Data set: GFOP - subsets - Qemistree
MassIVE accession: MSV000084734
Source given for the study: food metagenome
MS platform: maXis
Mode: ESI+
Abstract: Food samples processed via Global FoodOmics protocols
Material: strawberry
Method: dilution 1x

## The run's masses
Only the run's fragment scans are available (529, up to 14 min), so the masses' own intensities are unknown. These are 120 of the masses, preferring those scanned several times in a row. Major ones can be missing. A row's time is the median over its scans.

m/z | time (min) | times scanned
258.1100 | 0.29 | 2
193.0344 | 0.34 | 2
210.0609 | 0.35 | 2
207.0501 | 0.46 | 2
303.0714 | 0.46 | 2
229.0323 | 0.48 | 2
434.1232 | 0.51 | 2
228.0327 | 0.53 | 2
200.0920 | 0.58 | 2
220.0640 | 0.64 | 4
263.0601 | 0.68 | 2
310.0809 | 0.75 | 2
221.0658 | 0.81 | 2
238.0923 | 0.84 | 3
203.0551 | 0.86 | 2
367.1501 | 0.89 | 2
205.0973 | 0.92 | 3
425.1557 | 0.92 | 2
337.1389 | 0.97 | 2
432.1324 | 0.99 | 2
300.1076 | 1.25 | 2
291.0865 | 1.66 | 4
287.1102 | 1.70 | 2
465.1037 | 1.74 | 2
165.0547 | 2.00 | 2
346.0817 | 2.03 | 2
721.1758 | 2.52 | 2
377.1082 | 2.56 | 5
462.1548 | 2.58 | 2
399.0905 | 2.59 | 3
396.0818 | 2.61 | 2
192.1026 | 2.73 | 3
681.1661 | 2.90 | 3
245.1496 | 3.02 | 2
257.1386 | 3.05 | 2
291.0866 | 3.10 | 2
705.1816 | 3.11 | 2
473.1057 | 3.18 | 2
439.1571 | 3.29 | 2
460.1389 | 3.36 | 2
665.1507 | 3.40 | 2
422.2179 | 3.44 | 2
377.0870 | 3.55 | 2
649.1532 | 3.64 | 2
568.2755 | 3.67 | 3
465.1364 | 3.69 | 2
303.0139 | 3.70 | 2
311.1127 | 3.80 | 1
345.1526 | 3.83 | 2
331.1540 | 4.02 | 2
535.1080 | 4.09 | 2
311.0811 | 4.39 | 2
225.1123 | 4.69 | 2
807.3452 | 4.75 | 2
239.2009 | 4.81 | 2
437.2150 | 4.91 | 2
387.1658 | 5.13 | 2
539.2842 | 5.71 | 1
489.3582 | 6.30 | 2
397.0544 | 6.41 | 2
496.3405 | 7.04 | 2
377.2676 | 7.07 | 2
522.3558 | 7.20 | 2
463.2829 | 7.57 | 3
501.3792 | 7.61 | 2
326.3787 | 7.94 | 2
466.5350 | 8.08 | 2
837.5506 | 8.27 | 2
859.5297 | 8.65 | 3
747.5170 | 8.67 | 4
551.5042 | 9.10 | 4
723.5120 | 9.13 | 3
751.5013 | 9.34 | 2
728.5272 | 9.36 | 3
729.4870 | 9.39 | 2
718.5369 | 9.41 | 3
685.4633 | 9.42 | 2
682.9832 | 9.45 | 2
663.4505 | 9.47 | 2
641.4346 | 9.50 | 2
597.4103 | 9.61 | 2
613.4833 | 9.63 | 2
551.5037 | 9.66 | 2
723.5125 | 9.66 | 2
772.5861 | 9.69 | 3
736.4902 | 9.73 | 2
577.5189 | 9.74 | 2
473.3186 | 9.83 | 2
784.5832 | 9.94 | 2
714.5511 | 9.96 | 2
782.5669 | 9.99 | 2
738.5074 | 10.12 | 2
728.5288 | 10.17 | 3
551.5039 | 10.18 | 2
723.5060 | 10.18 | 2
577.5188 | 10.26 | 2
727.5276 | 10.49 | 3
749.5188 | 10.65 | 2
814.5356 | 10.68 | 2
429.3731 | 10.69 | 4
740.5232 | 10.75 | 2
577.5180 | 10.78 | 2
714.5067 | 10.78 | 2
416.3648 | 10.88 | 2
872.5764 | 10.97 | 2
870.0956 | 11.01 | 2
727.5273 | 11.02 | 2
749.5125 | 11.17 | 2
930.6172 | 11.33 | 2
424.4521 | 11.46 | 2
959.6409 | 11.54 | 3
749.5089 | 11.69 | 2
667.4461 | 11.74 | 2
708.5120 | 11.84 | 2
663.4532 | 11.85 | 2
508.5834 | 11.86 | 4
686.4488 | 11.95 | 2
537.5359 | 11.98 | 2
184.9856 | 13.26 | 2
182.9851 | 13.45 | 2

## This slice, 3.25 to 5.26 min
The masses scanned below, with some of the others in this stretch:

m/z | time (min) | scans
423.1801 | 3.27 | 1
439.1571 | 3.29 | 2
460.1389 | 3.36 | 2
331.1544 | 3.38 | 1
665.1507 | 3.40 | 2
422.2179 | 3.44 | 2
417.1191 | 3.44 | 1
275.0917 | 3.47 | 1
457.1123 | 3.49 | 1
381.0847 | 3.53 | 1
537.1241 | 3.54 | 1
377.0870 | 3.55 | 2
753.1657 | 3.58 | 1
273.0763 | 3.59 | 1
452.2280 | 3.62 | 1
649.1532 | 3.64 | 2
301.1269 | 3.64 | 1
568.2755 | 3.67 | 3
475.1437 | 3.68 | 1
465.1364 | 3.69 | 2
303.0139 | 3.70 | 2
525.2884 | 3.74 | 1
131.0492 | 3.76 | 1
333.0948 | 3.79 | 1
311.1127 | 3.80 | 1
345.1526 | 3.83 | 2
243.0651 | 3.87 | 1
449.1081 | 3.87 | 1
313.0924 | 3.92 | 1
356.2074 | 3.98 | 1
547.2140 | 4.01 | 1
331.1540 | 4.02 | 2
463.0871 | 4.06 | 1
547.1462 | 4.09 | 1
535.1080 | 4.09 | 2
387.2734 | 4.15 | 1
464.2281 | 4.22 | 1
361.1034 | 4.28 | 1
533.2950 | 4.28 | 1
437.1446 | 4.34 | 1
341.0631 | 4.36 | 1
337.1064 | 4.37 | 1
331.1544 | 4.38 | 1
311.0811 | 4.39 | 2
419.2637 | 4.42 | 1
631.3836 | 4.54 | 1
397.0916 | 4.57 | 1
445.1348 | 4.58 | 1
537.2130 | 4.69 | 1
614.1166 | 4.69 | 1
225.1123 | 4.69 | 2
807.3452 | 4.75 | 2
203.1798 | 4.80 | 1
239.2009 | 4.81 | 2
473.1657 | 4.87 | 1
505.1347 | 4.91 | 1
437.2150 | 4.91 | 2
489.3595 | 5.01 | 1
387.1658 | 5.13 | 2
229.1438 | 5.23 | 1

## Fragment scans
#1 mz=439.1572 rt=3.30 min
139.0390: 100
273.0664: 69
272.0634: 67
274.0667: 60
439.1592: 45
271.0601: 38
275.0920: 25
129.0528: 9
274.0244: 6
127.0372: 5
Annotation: Ion formula probably C19H28NaO10+. A better scan would help confirm this.

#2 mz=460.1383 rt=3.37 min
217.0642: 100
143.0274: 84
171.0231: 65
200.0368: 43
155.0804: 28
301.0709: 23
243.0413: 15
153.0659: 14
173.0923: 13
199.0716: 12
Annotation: By mass alone: 173.0923 C7H13N2O3+, 153.0659 C7H9N2O2+.

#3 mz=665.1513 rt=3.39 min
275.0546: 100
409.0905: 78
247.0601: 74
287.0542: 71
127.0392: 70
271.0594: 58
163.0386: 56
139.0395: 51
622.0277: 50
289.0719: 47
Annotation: Fragment formulas: 409.0905 C22H17O8+, 287.0542 C15H11O6+, 275.0546 C14H11O6+, 247.0601 C13H11O5+. C33H29O15+; most likely C33H28O15 as [M+H]+. No structure assigned.
Ranked candidates for C33H28O15 [M+H]+: O=C(O)CC(=O)OC1Cc2c(O)cc(O)c(C3c4c(O)cc(O)cc4OC(c4ccc(O)c(O)c4)C3O)c2OC1c1ccc(O)c(O)c1 (in silico) 0.10; something else 0.90

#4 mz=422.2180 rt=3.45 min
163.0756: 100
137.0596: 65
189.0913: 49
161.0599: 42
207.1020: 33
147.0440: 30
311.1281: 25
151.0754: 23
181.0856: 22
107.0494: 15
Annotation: Peaks explained: 163.0756 C10H11O2+, 137.0596 C8H9O2+. C22H32NO7+; most likely C22H28O7 as [M+NH4]+. No structure assigned.

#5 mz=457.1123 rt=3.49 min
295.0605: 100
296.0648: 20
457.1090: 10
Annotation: Tentative formulas, best first: C22H16F3N4O4+ 0.14. Mass differences fit C6H10O5 to 295.0605.

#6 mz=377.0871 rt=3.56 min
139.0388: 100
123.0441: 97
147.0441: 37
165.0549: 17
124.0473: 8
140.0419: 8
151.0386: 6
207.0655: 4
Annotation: Assigned ions: 147.0441 C9H7O2+, 139.0388 C7H7O3+, 123.0441 C7H7O2+. C18H17O9+; most likely C18H16O9 as [M+H]+. No structure assigned.
Ranked candidates for C18H16O9 [M+H]+: O=C(O)CC(=O)OC1Cc2c(O)cc(O)cc2OC1c1ccc(O)c(O)c1 (in silico) 0.18; something else 0.82

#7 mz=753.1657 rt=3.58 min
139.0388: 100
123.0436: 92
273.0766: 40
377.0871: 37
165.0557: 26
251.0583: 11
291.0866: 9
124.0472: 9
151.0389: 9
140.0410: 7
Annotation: Appears at about the same time as scan 6, and together they fit one molecule, C18H16O9, as [M+H]+ there and [2M+H]+ here. So this ion is probably C36H33O18+.

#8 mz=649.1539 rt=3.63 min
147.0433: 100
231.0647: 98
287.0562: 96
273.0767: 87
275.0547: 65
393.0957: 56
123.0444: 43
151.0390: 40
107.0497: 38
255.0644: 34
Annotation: By mass alone: 123.0444 C7H7O2+, 107.0497 C7H7O+.

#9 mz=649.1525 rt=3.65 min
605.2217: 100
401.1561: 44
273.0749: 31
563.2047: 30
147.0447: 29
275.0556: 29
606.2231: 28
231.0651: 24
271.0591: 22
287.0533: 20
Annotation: No annotation.

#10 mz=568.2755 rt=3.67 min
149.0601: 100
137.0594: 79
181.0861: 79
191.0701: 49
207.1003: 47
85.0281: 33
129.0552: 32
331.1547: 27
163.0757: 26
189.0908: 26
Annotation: Fragments: 191.0701 C11H11O3+, 181.0861 C10H13O3+, 149.0601 C9H9O2+, 137.0594 C8H9O2+, 129.0552 C6H9O3+, 85.0281 C4H5O2+. C28H42NO11+; most likely C28H38O11 as [M+NH4]+. No structure assigned.

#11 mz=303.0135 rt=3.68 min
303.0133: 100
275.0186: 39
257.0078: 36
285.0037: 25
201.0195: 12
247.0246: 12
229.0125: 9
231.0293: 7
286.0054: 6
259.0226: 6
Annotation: Level 2: Ellagic acid | C14H6O8 | [M+H]+ | c1(=O)oc2c(O)c(O)cc3c(=O)oc4c(O)c(O)cc1c4c23

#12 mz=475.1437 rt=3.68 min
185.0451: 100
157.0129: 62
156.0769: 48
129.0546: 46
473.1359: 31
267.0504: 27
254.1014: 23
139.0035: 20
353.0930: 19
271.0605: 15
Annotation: By mass alone: 156.0769 C6H10N3O2+, 129.0546 C6H9O3+.

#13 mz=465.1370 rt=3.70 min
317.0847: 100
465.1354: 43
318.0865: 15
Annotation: C20H26NaO11+; most likely C20H26O11 as [M+Na]+. No structure assigned. Likely class: Cinnamic acids and derivatives.
Ranked candidates for C20H26O11 [M+Na]+: O=C(C=Cc1ccccc1)OC1OC(COC2OCC(O)C(O)C2O)C(O)C(O)C1O 0.07; O=C(C=Cc1ccccc1)OC1OC(COC2OCC(O)(CO)C2O)C(O)C(O)C1O (in silico) 0.04; something else 0.89

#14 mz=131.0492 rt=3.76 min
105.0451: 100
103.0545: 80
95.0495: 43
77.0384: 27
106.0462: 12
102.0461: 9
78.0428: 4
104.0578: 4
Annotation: Fragment formulas: 103.0545 C8H7+, 77.0384 C6H5+. The ion is C9H7O+.

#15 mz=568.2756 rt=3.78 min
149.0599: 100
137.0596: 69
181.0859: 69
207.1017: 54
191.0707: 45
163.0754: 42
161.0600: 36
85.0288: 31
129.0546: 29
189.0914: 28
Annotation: Assigned product ions: 149.0599 C9H9O2+, 137.0596 C8H9O2+. C28H42NO11+; most likely C28H38O11 as [M+NH4]+. No structure assigned.

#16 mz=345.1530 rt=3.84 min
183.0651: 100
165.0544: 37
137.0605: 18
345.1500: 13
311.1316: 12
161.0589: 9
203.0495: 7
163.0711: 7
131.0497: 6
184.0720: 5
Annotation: Ion formula probably C16H25O8+. A better scan would help confirm this.

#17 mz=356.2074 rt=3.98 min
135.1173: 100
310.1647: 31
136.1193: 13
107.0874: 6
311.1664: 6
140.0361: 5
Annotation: C18H30NO6+; most likely C18H29NO6 as [M+H]+. No structure assigned. A better scan would help confirm this.

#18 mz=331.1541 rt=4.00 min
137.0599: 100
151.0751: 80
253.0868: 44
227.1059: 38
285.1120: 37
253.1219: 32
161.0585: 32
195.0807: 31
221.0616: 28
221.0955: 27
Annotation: Assigned ions: 285.1120 C17H17O4+, 253.1219 C17H17O2+, 253.0868 C16H13O3+, 227.1059 C15H15O2+, 151.0751 C9H11O2+, 137.0599 C8H9O2+. The ion is C19H23O5+.

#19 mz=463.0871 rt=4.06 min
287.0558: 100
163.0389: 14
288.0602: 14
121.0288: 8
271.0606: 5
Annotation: Assigned ions: 287.0558 C15H11O6+, 271.0606 C15H11O5+, 163.0389 C9H7O3+, 121.0288 C7H5O2+. The ion is C21H19O12+.
Ranked candidates: O=C(O)C1OC(Oc2cc3c(O)cc(O)cc3[o+]c2-c2ccc(O)c(O)c2)C(O)C(O)C1O as [M]+ 0.10; O=C(O)C1OC(Oc2cc(O)c3cc(O)c(-c4ccc(O)c(O)c4)[o+]c3c2)C(O)C(O)C1O as [M]+ 0.05; Luteolin 7-glucuronide, O=C(O)C1OC(Oc2cc(O)c3c(=O)cc(-c4ccc(O)c(O)c4)oc3c2)C(O)C(O)C1O as [M+H]+ 0.04; something else 0.81

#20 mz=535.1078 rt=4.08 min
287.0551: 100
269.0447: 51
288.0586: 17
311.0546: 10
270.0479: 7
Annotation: Assigned ions: 311.0546 C17H11O6+, 287.0551 C15H11O6+, 269.0447 C15H9O5+. C24H23O14+; most likely C24H22O14 as [M+H]+. No structure assigned.

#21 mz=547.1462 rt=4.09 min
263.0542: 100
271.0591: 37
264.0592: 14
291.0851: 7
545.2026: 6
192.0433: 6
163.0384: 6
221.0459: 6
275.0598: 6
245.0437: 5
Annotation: Peaks explained: 271.0591 C15H11O5+, 263.0542 C13H11O6+, 245.0437 C13H9O5+, 163.0384 C9H7O3+. Ion formula probably C26H27O13+.

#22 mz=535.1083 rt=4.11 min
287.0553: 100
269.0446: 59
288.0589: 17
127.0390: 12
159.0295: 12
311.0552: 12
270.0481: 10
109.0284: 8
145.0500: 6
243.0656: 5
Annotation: C24H23O14+; most likely C24H22O14 as [M+H]+. No structure assigned.

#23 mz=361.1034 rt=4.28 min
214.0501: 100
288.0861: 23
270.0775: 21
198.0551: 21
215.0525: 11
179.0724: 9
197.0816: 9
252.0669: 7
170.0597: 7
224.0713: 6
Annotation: Assigned product ions: 288.0861 C15H14NO5+, 214.0501 C12H8NO3+. Ion formula probably C17H17N2O7+.

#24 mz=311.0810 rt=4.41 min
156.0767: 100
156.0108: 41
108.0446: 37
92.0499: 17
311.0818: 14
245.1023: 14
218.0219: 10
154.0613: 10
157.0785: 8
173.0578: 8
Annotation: Peaks explained: 156.0767 C6H10N3O2+, 156.0108 C6H6NO2S+, 154.0613 C6H8N3O2+, 108.0446 C6H6NO+, 92.0499 C6H6N+. Likely Sulfadimethoxine, COc1cc(NS(=O)(=O)c2ccc(N)cc2)nc(OC)n1 (C12H14N4O4S, [M+H]+).
Ranked candidates for C12H14N4O4S [M+H]+: Sulfadimethoxine, COc1cc(NS(=O)(=O)c2ccc(N)cc2)nc(OC)n1 0.78; sulphamoprine, COc1cc(OC)nc(NS(=O)(=O)c2ccc(N)cc2)n1 0.09; Sulfadoxine, COc1ncnc(NS(=O)(=O)c2ccc(N)cc2)c1OC 0.05; something else 0.08

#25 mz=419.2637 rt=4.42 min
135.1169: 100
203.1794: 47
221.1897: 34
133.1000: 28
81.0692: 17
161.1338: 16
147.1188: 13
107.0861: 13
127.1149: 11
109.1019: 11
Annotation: Fragments: 221.1897 C15H25O+, 203.1794 C15H23+, 135.1169 C10H15+, 109.1019 C8H13+, 107.0861 C8H11+, 81.0692 C6H9+. C21H39O8+; most likely C21H38O8 as [M+H]+. No structure assigned.

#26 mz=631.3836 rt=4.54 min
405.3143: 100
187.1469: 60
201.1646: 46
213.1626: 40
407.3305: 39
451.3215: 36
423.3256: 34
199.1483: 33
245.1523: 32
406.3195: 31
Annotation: Fragment formulas: 407.3305 C29H43O+, 405.3143 C29H41O+, 201.1646 C15H21+. The ion is C36H55O9+.

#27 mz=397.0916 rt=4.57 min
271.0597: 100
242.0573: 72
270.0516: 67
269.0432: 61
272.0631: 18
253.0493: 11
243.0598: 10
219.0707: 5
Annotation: Tentative formulas, best first: C13H21N2O10S+ 0.15.

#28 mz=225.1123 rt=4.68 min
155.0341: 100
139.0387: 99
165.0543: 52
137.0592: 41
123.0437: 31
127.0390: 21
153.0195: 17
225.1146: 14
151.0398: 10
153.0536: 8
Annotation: Fragments: 165.0543 C9H9O3+, 155.0341 C7H7O4+, 139.0387 C7H7O3+. [M+H]+ of C12H16O4; best candidate, uncertain: 2,4,6-trihydroxyphenylhexan-1-one, CCCCCC(=O)c1c(O)cc(O)cc1O.
Ranked candidates for C12H16O4 [M+H]+: 2,4,6-trihydroxyphenylhexan-1-one, CCCCCC(=O)c1c(O)cc(O)cc1O 0.62; something else 0.38

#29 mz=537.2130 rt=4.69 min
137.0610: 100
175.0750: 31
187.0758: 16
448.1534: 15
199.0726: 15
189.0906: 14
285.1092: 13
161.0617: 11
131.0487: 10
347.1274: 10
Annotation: Unassigned.

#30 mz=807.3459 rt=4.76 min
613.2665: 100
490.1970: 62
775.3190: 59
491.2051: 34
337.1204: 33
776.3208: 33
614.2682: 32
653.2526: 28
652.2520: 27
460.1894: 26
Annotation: Assigned product ions: 775.3190 C40H47N4O12+, 490.1970 C27H28N3O6+, 337.1204 C7H21N4O11+. C41H51N4O13+; most likely C41H50N4O13 as [M+H]+. No structure assigned.
Ranked candidates for C41H50N4O13 [M+H]+: C=CC1=C(C)C(Cc2[nH]c(C3c4[nH]c(Cc5[nH]c(C=O)c(C)c5CCOC5OC(CO)C(O)C(O)C5O)c(C)c4C(=O)C3C(=O)OC)c(CCC(=O)O)c2C)NC1=O 0.50; something else 0.50

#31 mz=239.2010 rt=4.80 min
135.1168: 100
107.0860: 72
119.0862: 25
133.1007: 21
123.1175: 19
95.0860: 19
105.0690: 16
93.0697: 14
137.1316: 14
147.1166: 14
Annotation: The ion is C15H27O2+.

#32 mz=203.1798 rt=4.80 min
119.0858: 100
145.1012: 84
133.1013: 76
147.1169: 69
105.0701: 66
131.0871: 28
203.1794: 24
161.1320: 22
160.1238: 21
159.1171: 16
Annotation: Fragments: 161.1320 C12H17+, 147.1169 C11H15+, 145.1012 C11H13+, 133.1013 C10H13+, 119.0858 C9H11+, 105.0701 C8H9+. The ion is C15H23+.

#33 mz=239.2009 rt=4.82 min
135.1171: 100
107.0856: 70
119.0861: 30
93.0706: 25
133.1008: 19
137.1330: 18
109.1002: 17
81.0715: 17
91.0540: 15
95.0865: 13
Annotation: Fragments: 137.1330 C10H17+, 135.1171 C10H15+, 119.0861 C9H11+, 107.0856 C8H11+, 93.0706 C7H9+, 91.0540 C7H7+. The ion is C15H27O2+.

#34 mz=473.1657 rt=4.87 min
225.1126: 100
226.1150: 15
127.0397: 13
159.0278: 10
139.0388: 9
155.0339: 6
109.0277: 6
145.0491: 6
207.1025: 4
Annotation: Assigned ions: 225.1126 C12H17O4+, 127.0397 C6H7O3+. The ion is C21H29O12+. Likely class: Organooxygen compounds.

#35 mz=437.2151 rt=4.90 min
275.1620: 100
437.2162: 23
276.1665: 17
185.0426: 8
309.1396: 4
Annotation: Peaks explained: 275.1620 C15H24NaO3+, 185.0426 C6H10NaO5+. C21H34NaO8+; most likely C21H34O8 as [M+Na]+. No structure assigned.

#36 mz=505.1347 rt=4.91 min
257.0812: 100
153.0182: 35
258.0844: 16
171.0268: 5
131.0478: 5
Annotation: The ion is C24H25O12+.

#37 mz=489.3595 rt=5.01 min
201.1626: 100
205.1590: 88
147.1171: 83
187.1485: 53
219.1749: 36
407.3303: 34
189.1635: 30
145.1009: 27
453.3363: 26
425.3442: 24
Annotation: Fragments: 205.1590 C14H21O+, 187.1485 C14H19+, 147.1171 C11H15+. The ion is C30H49O5+.

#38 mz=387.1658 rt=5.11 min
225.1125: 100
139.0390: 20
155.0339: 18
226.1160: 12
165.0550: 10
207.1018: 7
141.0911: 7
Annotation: Peaks explained: 225.1125 C12H17O4+, 165.0550 C9H9O3+, 155.0339 C7H7O4+, 139.0390 C7H7O3+. C18H27O9+; most likely C18H26O9 as [M+H]+. No structure assigned.

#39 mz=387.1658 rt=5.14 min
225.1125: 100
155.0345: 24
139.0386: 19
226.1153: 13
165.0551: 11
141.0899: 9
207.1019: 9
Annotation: Assigned ions: 225.1125 C12H17O4+, 155.0345 C7H7O4+, 139.0386 C7H7O3+. C18H27O9+; most likely C18H26O9 as [M+H]+. No structure assigned. Likely class: Organooxygen compounds.

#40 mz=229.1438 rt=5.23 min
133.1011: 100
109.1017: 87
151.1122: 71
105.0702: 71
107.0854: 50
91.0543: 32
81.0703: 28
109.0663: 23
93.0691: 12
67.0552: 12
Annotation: Assigned ions: 151.1122 C10H15O+, 133.1011 C10H13+, 109.1017 C8H13+, 105.0702 C8H9+. C12H21O4+; most likely C12H20O4 as [M+H]+. No structure assigned.

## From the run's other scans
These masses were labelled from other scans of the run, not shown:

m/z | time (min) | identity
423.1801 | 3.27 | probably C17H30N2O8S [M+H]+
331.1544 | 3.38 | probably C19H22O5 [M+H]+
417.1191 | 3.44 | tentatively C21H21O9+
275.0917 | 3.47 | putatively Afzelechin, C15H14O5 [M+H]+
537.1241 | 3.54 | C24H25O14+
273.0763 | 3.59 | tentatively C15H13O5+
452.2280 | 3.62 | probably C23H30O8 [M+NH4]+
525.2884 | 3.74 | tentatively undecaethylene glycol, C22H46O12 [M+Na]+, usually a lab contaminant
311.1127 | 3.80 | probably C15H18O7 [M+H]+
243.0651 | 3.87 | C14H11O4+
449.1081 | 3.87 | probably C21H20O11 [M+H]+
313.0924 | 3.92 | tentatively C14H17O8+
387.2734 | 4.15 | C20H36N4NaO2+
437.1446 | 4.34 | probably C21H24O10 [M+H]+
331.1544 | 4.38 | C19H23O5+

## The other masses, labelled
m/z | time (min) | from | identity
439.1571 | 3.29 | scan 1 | tentatively C19H28NaO10+
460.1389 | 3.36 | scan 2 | no label
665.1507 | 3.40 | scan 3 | probably C33H28O15 [M+H]+
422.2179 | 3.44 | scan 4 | probably C22H28O7 [M+NH4]+
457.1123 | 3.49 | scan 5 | no label
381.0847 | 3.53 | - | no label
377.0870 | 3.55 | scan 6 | probably C18H16O9 [M+H]+
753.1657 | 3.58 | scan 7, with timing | probably [2M+H]+ of the molecule that gives 377.0870 (C18H16O9)
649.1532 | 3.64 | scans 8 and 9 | no label
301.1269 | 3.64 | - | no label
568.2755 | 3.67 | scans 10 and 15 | probably C28H38O11 [M+NH4]+
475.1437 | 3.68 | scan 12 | no label
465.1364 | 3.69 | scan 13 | probably C20H26O11 [M+Na]+
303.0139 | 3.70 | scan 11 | putatively Ellagic acid, C14H6O8 [M+H]+
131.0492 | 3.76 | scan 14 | probably C9H7O+
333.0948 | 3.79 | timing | probably [M+Na]+ of the molecule that gives 311.1127 (C15H18O7)
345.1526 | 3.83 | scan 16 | tentatively C16H25O8+
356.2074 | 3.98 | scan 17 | probably C18H29NO6 [M+H]+
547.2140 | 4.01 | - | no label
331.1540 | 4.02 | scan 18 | C19H23O5+
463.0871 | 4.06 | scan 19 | C21H19O12+
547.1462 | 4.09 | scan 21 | tentatively C26H27O13+
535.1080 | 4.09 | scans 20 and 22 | probably C24H22O14 [M+H]+
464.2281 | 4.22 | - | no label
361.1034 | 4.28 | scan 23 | tentatively C17H17N2O7+
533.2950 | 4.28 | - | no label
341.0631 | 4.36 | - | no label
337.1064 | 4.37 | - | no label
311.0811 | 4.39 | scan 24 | likely Sulfadimethoxine, C12H14N4O4S [M+H]+, often an added standard
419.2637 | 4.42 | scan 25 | probably C21H38O8 [M+H]+
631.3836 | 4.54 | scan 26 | C36H55O9+
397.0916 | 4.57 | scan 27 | no label
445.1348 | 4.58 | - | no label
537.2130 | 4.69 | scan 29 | no label
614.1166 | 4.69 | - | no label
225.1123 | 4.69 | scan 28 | tentatively 2,4,6-trihydroxyphenylhexan-1-one, C12H16O4 [M+H]+
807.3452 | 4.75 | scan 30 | probably C41H50N4O13 [M+H]+
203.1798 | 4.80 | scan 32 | C15H23+
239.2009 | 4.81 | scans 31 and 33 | C15H27O2+
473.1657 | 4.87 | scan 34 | C21H29O12+
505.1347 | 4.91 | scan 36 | C24H25O12+
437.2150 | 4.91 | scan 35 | probably C21H34O8 [M+Na]+
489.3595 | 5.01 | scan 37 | C30H49O5+
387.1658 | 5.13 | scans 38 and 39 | probably C18H26O9 [M+H]+
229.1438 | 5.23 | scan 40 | probably C12H20O4 [M+H]+

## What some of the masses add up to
- At 3.55 min, 2 masses probably come from one molecule, C18H16O9: 377.0870 [M+H]+ and 753.1657 [2M+H]+.
- At 3.80 min, 2 masses probably come from one molecule, C15H18O7: 311.1127 [M+H]+ and 333.0948 [M+Na]+.